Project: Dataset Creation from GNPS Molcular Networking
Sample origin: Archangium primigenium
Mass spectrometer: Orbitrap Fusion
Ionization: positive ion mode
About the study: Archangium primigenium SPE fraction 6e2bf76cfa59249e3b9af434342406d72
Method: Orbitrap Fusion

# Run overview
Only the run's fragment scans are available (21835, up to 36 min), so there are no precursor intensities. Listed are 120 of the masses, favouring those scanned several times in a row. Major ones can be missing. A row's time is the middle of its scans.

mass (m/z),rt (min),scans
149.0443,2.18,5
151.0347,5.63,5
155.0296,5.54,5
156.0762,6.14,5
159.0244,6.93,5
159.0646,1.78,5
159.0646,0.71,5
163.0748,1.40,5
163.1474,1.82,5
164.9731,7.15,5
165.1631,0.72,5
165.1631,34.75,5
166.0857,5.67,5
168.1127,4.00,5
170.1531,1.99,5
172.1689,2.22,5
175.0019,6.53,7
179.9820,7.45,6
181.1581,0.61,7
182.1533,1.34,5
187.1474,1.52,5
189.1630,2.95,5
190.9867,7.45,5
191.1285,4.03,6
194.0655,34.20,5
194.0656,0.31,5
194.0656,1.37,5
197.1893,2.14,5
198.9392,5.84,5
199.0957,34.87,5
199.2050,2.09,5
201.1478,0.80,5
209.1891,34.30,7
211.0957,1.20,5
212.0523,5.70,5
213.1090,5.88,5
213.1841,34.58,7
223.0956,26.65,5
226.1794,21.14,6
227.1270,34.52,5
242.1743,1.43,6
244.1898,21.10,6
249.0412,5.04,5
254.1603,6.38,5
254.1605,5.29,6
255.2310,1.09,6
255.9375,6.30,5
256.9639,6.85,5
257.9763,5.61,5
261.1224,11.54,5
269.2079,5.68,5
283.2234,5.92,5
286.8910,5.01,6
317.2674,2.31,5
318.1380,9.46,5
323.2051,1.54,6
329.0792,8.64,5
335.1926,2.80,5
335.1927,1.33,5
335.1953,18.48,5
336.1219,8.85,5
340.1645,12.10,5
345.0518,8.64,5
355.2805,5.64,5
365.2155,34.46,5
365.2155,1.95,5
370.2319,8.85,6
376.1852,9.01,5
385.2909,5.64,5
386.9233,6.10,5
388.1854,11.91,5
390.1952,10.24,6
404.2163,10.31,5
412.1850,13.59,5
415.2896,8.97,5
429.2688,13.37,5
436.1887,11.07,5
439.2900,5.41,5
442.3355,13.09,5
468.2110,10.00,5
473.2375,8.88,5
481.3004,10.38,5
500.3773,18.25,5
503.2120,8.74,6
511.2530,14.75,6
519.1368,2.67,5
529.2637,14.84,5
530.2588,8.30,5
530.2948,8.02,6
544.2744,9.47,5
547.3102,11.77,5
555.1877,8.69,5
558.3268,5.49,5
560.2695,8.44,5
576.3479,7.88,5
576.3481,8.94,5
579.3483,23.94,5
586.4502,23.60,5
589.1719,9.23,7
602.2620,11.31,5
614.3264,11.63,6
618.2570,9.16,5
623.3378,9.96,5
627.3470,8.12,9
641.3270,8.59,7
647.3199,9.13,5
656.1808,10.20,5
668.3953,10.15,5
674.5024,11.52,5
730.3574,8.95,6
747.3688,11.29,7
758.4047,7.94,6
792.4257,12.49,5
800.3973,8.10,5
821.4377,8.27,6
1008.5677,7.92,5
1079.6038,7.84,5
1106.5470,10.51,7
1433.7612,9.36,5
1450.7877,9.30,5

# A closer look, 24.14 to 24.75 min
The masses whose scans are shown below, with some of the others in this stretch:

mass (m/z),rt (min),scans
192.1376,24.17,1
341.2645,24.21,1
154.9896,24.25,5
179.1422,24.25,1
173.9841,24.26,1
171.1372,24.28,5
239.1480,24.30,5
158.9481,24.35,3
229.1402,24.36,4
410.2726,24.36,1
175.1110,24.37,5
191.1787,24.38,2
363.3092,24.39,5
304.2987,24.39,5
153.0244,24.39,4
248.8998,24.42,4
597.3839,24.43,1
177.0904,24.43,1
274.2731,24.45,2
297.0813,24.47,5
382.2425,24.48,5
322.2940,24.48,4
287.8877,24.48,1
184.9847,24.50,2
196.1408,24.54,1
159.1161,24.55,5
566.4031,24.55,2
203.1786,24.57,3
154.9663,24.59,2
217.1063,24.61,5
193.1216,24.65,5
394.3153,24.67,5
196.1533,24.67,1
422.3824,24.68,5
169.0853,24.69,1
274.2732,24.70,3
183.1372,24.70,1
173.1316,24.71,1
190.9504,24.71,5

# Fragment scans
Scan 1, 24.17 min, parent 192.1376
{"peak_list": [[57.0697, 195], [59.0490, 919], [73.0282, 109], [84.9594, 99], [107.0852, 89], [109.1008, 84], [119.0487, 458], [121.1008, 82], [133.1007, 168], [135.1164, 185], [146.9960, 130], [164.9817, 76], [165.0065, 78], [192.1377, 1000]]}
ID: Ion formula C12H18NO+; adduct and structure open. (p = 1.00).
Fragment ions: 57.0697 = C4H9+; 59.0490 = C3H7O+; 107.0852 = C8H11+ (loss of C4H7NO); 109.1008 = C8H13+ (loss of C4H5NO); 119.0487 = C8H7O+ (loss of C4H11N); 121.1008 = C9H13+ (loss of C3H5NO); 133.1007 = C10H13+ (loss of C2H5NO); 135.1164 = C10H15+ (loss of C2H3NO); 192.1377 = C12H18NO+ (precursor)

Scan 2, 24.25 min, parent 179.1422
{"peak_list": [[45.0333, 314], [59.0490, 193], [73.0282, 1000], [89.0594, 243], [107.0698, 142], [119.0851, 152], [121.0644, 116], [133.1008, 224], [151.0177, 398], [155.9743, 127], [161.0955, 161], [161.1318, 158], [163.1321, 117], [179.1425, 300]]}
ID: Likely formula C12H18O ([M+H]+, ion C12H19O+).

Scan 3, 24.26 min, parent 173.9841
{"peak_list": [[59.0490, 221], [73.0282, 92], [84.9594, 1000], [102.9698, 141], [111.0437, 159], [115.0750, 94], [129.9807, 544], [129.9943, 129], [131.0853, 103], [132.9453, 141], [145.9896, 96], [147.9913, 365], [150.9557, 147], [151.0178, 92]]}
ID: Losses from the precursor: CO2 to 129.9943. No formula scored well. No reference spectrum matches.

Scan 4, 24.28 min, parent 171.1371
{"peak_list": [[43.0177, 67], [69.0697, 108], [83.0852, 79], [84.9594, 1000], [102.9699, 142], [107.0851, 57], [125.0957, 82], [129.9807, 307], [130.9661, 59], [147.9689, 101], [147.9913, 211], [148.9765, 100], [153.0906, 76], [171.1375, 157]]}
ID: Likely formula C10H18O2 ([M+H]+, ion C10H19O2+). Some main peaks are unassigned, so the spectrum may be mixed.

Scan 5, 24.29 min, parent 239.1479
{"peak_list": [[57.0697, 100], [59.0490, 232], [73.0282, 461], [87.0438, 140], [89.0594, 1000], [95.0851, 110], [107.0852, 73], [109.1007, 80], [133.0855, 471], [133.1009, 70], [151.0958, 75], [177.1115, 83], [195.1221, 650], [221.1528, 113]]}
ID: [M+H]+ of C10H22O6; a weak lead is pentaethylene glycol, OCCOCCOCCOCCOCCO or something close to it. (p = 0.56).
Fragment ions: 57.0697 = C4H9+; 59.0490 = C3H7O+; 73.0282 = C3H5O2+; 87.0438 = C4H7O2+; 89.0594 = C4H9O2+; 95.0851 = C7H11+; 107.0852 = C8H11+; 109.1007 = C8H13+; 133.0855 = C6H13O3+; 151.0958 = C6H15O4+ (loss of C4H8O2); 177.1115 = C8H17O4+ (loss of C2H6O2); 195.1221 = C8H19O5+ (loss of C2H4O)
Possible structures for C10H22O6 [M+H]+ (probability): pentaethylene glycol, OCCOCCOCCOCCOCCO (0.42); something else (0.58)

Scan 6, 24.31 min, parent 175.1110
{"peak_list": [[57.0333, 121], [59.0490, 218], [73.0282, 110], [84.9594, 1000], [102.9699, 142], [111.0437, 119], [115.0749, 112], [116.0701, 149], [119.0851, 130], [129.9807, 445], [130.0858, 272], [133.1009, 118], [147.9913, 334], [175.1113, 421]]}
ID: Ion formula C12H15O+; adduct and structure open. Possibly formed in the source. Some main peaks are unassigned, so the spectrum may be mixed.

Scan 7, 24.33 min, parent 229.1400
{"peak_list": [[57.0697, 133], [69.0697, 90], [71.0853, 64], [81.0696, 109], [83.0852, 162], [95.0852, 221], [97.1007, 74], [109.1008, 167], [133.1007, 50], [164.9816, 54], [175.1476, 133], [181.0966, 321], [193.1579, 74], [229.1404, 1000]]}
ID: Likely formula C10H22O4 ([M+Na]+, ion C10H22NaO4+). This ion alone may not settle the call. (p = 0.92).
Fragment ions: 57.0697 = C4H9+; 69.0697 = C5H9+; 71.0853 = C5H11+; 81.0696 = C6H9+; 83.0852 = C6H11+; 95.0852 = C7H11+; 97.1007 = C7H13+; 109.1008 = C8H13+; 133.1007 = C10H13+; 229.1404 = C10H22NaO4+ (precursor)

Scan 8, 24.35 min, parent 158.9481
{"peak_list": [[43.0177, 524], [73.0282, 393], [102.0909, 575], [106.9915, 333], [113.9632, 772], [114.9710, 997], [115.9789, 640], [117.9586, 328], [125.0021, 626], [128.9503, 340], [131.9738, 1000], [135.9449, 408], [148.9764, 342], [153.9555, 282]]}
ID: Likely iron adduct ion: FeC2H3N2O3+. (p = 0.97)

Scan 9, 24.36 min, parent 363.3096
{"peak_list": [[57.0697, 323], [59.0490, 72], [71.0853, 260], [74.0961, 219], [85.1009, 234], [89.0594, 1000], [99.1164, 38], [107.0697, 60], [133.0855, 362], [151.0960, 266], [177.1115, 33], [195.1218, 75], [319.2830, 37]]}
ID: Ion formula C20H43O5+; adduct and structure open. (p = 0.99).
Fragment ions: 57.0697 = C4H9+; 59.0490 = C3H7O+; 71.0853 = C5H11+; 85.1009 = C6H13+; 107.0697 = C4H11O3+; 151.0960 = C6H15O4+; 195.1218 = C8H19O5+

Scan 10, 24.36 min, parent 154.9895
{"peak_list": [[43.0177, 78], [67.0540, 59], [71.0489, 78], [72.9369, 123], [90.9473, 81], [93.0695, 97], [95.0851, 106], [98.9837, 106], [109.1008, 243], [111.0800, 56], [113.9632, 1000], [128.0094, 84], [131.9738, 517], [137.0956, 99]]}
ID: Likely iron adduct ion: FeC4H7N2O+. (p = 0.92)

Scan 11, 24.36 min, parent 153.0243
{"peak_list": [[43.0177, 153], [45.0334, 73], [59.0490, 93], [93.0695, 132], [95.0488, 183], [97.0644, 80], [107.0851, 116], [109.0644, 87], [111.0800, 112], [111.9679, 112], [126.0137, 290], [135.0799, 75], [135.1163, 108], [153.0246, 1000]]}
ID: Losses from the precursor: HCN to 126.0137. No formula scored well. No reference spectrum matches.

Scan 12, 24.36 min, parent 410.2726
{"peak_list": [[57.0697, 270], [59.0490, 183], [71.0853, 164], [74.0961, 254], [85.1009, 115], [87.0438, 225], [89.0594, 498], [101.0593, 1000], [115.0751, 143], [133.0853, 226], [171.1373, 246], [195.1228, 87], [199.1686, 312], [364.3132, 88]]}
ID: Fragments with one fitting formula: 171.1373 C10H19O2+, 133.0853 C6H13O3+, 115.0751 C6H11O2+, 101.0593 C5H9O2+, 89.0594 C4H9O2+, 87.0438 C4H7O2+, 85.1009 C6H13+, 74.0961 C4H12N+, 71.0853 C5H11+, 59.0490 C3H7O+, 57.0697 C4H9+. Commonly read as 133.0853 (polyethylene glycol unit), 89.0594 (polyethylene glycol unit), though other structures fit. Formula candidates: C19H40NO8+ 0.46. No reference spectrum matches.

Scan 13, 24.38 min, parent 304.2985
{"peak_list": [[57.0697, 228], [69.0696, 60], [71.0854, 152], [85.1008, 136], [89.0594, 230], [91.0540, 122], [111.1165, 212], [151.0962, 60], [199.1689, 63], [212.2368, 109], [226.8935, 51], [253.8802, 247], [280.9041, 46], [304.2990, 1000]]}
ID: Ion formula C21H38N+; adduct and structure open. (p = 0.91).
Fragment ions: 57.0697 = C4H9+; 69.0696 = C5H9+; 71.0854 = C5H11+; 85.1008 = C6H13+; 91.0540 = C7H7+; 111.1165 = C8H15+; 212.2368 = C14H30N+ (loss of C7H8); 304.2990 = C21H38N+ (precursor)

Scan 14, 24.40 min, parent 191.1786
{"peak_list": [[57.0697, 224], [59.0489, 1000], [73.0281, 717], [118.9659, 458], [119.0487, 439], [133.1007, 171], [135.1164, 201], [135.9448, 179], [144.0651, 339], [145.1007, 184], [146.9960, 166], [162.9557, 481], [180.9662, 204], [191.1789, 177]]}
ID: Best ion formula, uncertain: C14H23+. This spectrum alone may not be enough to confirm it. Some main peaks are unassigned, so the spectrum may be mixed.

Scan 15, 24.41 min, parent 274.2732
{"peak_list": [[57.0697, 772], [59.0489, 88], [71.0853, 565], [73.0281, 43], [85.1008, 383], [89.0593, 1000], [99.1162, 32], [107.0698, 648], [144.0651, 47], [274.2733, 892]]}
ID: Ion formula C16H36NO2+; adduct and structure open. (p = 1.00).
Fragment ions: 57.0697 = C4H9+; 59.0489 = C3H7O+; 71.0853 = C5H11+; 73.0281 = C3H5O2+; 85.1008 = C6H13+; 274.2733 = C16H36NO2+ (precursor)

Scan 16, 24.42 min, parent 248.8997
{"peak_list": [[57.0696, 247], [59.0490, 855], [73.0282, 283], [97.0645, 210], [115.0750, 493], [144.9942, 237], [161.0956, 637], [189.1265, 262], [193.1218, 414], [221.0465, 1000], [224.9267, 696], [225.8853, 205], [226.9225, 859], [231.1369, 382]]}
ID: No formula scored well. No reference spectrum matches.

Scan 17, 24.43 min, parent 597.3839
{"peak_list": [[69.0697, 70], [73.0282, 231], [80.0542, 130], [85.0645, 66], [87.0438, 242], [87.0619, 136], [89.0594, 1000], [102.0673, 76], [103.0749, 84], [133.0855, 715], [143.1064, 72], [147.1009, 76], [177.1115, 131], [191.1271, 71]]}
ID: Fragments with one fitting formula: 147.1009 C7H15O3+, 143.1064 C8H15O2+, 133.0855 C6H13O3+, 103.0749 C5H11O2+, 89.0594 C4H9O2+, 87.0438 C4H7O2+, 85.0645 C5H9O+, 73.0282 C3H5O2+, 69.0697 C5H9+. Commonly read as 133.0855 (polyethylene glycol unit), 89.0594 (polyethylene glycol unit), though other structures fit. No formula scored well. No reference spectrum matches.

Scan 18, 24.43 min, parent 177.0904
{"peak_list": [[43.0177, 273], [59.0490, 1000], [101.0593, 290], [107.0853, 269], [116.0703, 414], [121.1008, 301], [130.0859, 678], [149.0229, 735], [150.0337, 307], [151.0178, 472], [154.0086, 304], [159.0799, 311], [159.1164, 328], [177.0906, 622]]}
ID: Likely formula C11H12O2 ([M+H]+, ion C11H13O2+).

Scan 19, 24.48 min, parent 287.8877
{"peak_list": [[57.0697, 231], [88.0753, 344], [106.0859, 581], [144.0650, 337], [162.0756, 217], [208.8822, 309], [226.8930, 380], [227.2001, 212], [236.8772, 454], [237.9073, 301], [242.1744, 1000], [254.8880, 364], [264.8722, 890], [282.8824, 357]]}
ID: Fragments with one fitting formula: 57.0697 C4H9+. No formula scored well. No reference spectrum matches.

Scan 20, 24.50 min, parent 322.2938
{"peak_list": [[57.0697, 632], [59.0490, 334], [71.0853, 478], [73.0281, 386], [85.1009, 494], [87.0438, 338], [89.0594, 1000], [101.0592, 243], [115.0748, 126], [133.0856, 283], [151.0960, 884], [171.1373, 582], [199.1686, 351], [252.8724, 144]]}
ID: [M+NH4]+ of C17H36O4; a weak lead is 2-[2-(2-undecoxyethoxy)ethoxy]ethanol, CCCCCCCCCCCOCCOCCOCCO or something close to it. (p = 0.50).
Fragment ions: 57.0697 = C4H9+; 59.0490 = C3H7O+; 71.0853 = C5H11+; 73.0281 = C3H5O2+; 85.1009 = C6H13+; 87.0438 = C4H7O2+; 101.0592 = C5H9O2+; 115.0748 = C6H11O2+; 151.0960 = C6H15O4+; 171.1373 = C10H19O2+

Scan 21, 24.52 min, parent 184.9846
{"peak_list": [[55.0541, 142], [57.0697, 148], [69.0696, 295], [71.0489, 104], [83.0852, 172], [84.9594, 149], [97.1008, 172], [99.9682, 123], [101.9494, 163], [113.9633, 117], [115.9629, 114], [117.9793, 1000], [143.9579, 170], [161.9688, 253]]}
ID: No formula scored well. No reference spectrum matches.

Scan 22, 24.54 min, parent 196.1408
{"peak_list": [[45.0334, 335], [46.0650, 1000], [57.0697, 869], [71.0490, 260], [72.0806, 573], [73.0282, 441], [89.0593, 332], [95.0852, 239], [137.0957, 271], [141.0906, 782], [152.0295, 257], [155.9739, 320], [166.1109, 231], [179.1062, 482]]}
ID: Fragments with one fitting formula: 72.0806 C4H10N+, 71.0490 C4H7O+, 57.0697 C4H9+, 46.0650 C2H8N+, 45.0334 C2H5O+. No formula scored well. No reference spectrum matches.

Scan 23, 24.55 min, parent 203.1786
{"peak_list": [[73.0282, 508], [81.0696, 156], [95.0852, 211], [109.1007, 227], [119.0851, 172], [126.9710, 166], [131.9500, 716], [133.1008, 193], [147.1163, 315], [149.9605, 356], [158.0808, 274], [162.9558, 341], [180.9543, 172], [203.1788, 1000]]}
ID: Ion formula C15H23+; adduct and structure open. Some main peaks are unassigned, so the spectrum may be mixed.

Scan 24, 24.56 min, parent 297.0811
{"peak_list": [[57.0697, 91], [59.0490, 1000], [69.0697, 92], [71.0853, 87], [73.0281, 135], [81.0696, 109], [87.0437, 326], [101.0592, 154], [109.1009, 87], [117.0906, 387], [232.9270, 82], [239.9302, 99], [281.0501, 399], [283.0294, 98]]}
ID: Fragments with one fitting formula: 101.0592 C5H9O2+, 87.0437 C4H7O2+, 81.0696 C6H9+, 73.0281 C3H5O2+, 71.0853 C5H11+, 69.0697 C5H9+, 59.0490 C3H7O+, 57.0697 C4H9+. No formula scored well. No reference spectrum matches.

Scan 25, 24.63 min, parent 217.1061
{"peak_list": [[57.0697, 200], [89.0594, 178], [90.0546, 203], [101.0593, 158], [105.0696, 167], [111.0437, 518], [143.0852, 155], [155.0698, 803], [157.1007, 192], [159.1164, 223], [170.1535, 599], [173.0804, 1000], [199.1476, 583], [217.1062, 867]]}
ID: [M+H]+ of C10H16O5; a weak lead is Lactone G (AA-DEG), O=C1CCCCC(=O)OCCOCCO1 or something close to it. (p = 0.53).
Fragment ions: 57.0697 = C4H9+; 89.0594 = C4H9O2+; 101.0593 = C5H9O2+; 105.0696 = C8H9+; 111.0437 = C6H7O2+; 155.0698 = C8H11O3+ (loss of C2H6O2); 173.0804 = C8H13O4+ (loss of C2H4O); 217.1062 = C10H17O5+ (precursor)
Possible structures for C10H16O5 [M+H]+ (probability): Lactone G (AA-DEG), O=C1CCCCC(=O)OCCOCCO1 (0.25); something else (0.75)

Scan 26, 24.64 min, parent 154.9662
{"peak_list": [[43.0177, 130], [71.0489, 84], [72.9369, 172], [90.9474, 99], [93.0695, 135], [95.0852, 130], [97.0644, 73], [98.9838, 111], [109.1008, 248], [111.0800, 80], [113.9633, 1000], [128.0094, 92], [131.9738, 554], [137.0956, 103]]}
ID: Likely iron adduct ion: FeC4H5NO2+. (p = 0.97)

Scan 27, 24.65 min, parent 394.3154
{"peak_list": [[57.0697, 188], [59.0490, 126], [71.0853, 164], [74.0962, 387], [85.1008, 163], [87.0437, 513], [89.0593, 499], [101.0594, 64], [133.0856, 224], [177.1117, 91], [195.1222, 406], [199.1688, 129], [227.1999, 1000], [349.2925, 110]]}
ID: Best ion formula, uncertain: C20H44NO6+. (p = 0.84).
Fragment ions: 57.0697 = C4H9+; 59.0490 = C3H7O+; 71.0853 = C5H11+; 85.1008 = C6H13+; 87.0437 = C4H7O2+; 89.0593 = C4H9O2+; 101.0594 = C5H9O2+; 133.0856 = C6H13O3+; 177.1117 = C8H17O4+; 195.1222 = C8H19O5+; 199.1688 = C12H23O2+; 349.2925 = C19H41O5+ (loss of CH3NO)

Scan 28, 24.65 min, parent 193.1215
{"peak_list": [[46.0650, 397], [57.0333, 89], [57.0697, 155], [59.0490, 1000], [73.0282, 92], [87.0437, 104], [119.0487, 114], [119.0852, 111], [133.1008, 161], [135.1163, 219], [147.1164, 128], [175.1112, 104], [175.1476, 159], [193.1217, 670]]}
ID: Likely formula C12H16O2 ([M+H]+, ion C12H17O2+). (p = 0.87).
Fragment ions: 57.0333 = C3H5O+; 57.0697 = C4H9+; 59.0490 = C3H7O+; 73.0282 = C3H5O2+; 87.0437 = C4H7O2+; 119.0487 = C8H7O+ (loss of C4H10O); 119.0852 = C9H11+ (loss of C3H6O2); 133.1008 = C10H13+ (loss of C2H4O2); 135.1163 = C10H15+ (loss of C2H2O2); 147.1164 = C11H15+ (loss of CH2O2); 175.1112 = C12H15O+ (loss of H2O); 193.1217 = C12H17O2+ (precursor)

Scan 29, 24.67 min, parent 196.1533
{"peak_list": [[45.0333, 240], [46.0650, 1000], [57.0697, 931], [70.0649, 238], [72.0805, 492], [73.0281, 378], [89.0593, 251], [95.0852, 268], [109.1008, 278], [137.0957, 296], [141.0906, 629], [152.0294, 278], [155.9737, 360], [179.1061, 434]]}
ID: Best ion formula, uncertain: C8H22NO4+. This spectrum alone may not be enough to confirm it.

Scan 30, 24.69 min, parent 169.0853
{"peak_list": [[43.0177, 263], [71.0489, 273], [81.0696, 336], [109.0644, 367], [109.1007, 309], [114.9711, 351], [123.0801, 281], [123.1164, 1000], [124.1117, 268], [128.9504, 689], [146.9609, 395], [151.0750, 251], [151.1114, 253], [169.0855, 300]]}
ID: Likely formula C9H12O3 ([M+H]+, ion C9H13O3+). (p = 0.96).
Fragment ions: 43.0177 = C2H3O+; 71.0489 = C4H7O+ (loss of C5H6O2); 81.0696 = C6H9+ (loss of C3H4O3); 109.0644 = C7H9O+ (loss of C2H4O2); 123.0801 = C8H11O+ (loss of CH2O2); 151.0750 = C9H11O2+ (loss of H2O); 169.0855 = C9H13O3+ (precursor)

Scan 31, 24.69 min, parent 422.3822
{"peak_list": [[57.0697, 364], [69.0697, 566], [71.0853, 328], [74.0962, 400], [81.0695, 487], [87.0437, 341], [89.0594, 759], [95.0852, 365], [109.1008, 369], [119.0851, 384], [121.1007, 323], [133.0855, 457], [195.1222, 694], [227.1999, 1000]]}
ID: Best ion formula, uncertain: C23H52NO5+. This spectrum alone may not be enough to confirm it. (p = 0.74).
Fragment ions: 57.0697 = C4H9+; 69.0697 = C5H9+; 71.0853 = C5H11+; 81.0695 = C6H9+; 87.0437 = C4H7O2+; 95.0852 = C7H11+; 109.1008 = C8H13+; 119.0851 = C9H11+; 121.1007 = C9H13+; 195.1222 = C8H19O5+; 227.1999 = C14H27O2+

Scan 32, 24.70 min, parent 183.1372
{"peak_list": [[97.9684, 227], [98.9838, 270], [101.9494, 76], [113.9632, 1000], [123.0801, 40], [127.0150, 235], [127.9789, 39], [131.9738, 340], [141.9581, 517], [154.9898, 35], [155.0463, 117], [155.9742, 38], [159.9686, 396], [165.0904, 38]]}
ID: Likely formula C11H18O2 ([M+H]+, ion C11H19O2+). Some main peaks are unassigned, so the spectrum may be mixed.

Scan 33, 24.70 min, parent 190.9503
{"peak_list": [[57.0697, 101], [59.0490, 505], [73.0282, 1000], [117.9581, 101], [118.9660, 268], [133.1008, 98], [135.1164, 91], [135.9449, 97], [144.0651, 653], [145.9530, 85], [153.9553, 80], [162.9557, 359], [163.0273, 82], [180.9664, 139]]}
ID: Losses from the precursor: CO to 162.9557. No formula scored well. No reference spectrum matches.

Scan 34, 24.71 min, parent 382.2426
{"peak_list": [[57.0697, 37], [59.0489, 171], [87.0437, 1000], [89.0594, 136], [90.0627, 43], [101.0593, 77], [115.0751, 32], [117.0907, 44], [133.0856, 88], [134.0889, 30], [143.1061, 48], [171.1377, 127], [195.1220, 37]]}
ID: Fragments with one fitting formula: 171.1377 C10H19O2+, 133.0856 C6H13O3+, 101.0593 C5H9O2+, 89.0594 C4H9O2+, 87.0437 C4H7O2+, 59.0489 C3H7O+. Formula candidates: C17H36NO8+ 0.39. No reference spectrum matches.

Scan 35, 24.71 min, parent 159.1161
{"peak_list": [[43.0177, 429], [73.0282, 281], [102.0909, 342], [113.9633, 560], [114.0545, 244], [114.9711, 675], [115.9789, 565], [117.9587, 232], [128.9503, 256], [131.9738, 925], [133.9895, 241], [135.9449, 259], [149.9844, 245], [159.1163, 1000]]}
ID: Best ion formula, uncertain: C12H15+. This spectrum alone may not be enough to confirm it. Some main peaks are unassigned, so the spectrum may be mixed.

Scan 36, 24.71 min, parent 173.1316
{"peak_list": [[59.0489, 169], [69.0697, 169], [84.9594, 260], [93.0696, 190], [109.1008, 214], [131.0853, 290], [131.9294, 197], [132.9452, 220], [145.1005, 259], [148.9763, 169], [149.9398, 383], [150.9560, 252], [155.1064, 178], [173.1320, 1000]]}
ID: Best ion formula, uncertain: C13H17+. This ion alone may not settle the call.

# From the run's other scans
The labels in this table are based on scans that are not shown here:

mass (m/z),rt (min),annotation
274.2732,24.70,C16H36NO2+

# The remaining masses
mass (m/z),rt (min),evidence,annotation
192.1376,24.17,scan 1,C12H18NO+
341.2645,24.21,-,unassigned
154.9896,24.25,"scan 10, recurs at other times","probably an iron adduct ion (perhaps background, or a peak's tail)"
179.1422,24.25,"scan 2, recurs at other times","probably C12H18O [M+H]+ (perhaps background, or a peak's tail)"
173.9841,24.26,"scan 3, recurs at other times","unassigned (perhaps background, or a peak's tail)"
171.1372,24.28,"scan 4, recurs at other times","probably C10H18O2 [M+H]+ (the spectrum may be mixed) (perhaps background, or a peak's tail)"
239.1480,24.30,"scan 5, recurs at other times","tentatively pentaethylene glycol or an isomer, C10H22O6 [M+H]+, usually a lab contaminant (perhaps background, or a peak's tail)"
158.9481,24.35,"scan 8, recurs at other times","probably an iron adduct ion (perhaps background, or a peak's tail)"
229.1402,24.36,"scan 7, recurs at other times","probably C10H22O4 [M+Na]+ (perhaps background, or a peak's tail)"
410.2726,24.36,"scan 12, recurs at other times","unassigned (perhaps background, or a peak's tail)"
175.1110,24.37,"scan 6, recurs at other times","probably C12H15O+ (the spectrum may be mixed) (perhaps background, or a peak's tail)"
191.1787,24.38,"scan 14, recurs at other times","tentatively C14H23+ (the spectrum may be mixed) (perhaps background, or a peak's tail)"
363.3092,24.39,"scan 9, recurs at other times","C20H43O5+ (perhaps background, or a peak's tail)"
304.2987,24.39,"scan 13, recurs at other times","C21H38N+ (perhaps background, or a peak's tail)"
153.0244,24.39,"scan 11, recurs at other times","unassigned (perhaps background, or a peak's tail)"
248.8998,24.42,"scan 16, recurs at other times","unassigned (perhaps background, or a peak's tail)"
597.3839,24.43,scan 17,unassigned
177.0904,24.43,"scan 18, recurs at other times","probably C11H12O2 [M+H]+ (perhaps background, or a peak's tail)"
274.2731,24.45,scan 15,C16H36NO2+
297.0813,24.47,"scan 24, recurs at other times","unassigned (perhaps background, or a peak's tail)"
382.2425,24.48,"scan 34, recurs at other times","unassigned (perhaps background, or a peak's tail)"
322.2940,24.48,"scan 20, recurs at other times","tentatively 2-[2-(2-undecoxyethoxy)ethoxy]ethanol or an isomer, C17H36O4 [M+NH4]+, usually a lab contaminant (perhaps background, or a peak's tail)"
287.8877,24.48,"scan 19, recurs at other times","unassigned (perhaps background, or a peak's tail)"
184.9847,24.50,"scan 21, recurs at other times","unassigned (perhaps background, or a peak's tail)"
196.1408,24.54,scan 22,unassigned
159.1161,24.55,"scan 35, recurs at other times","tentatively C12H15+ (the spectrum may be mixed) (perhaps background, or a peak's tail)"
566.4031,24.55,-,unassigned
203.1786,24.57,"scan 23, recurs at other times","probably C15H23+ (the spectrum may be mixed) (perhaps background, or a peak's tail)"
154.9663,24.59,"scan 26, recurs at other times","probably an iron adduct ion (perhaps background, or a peak's tail)"
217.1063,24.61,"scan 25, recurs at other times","tentatively Lactone G (AA-DEG) or an isomer, C10H16O5 [M+H]+, usually a lab contaminant (perhaps background, or a peak's tail)"
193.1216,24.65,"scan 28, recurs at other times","probably C12H16O2 [M+H]+ (perhaps background, or a peak's tail)"
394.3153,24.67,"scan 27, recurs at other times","tentatively C20H44NO6+ (perhaps background, or a peak's tail)"
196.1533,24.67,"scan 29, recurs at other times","tentatively C8H22NO4+ (perhaps background, or a peak's tail)"
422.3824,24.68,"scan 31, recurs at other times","tentatively C23H52NO5+ (perhaps background, or a peak's tail)"
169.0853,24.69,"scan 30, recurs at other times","probably C9H12O3 [M+H]+ (perhaps background, or a peak's tail)"
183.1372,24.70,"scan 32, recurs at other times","probably C11H18O2 [M+H]+ (the spectrum may be mixed) (perhaps background, or a peak's tail)"
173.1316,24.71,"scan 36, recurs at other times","tentatively C13H17+ (perhaps background, or a peak's tail)"
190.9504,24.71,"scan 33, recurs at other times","unassigned (perhaps background, or a peak's tail)"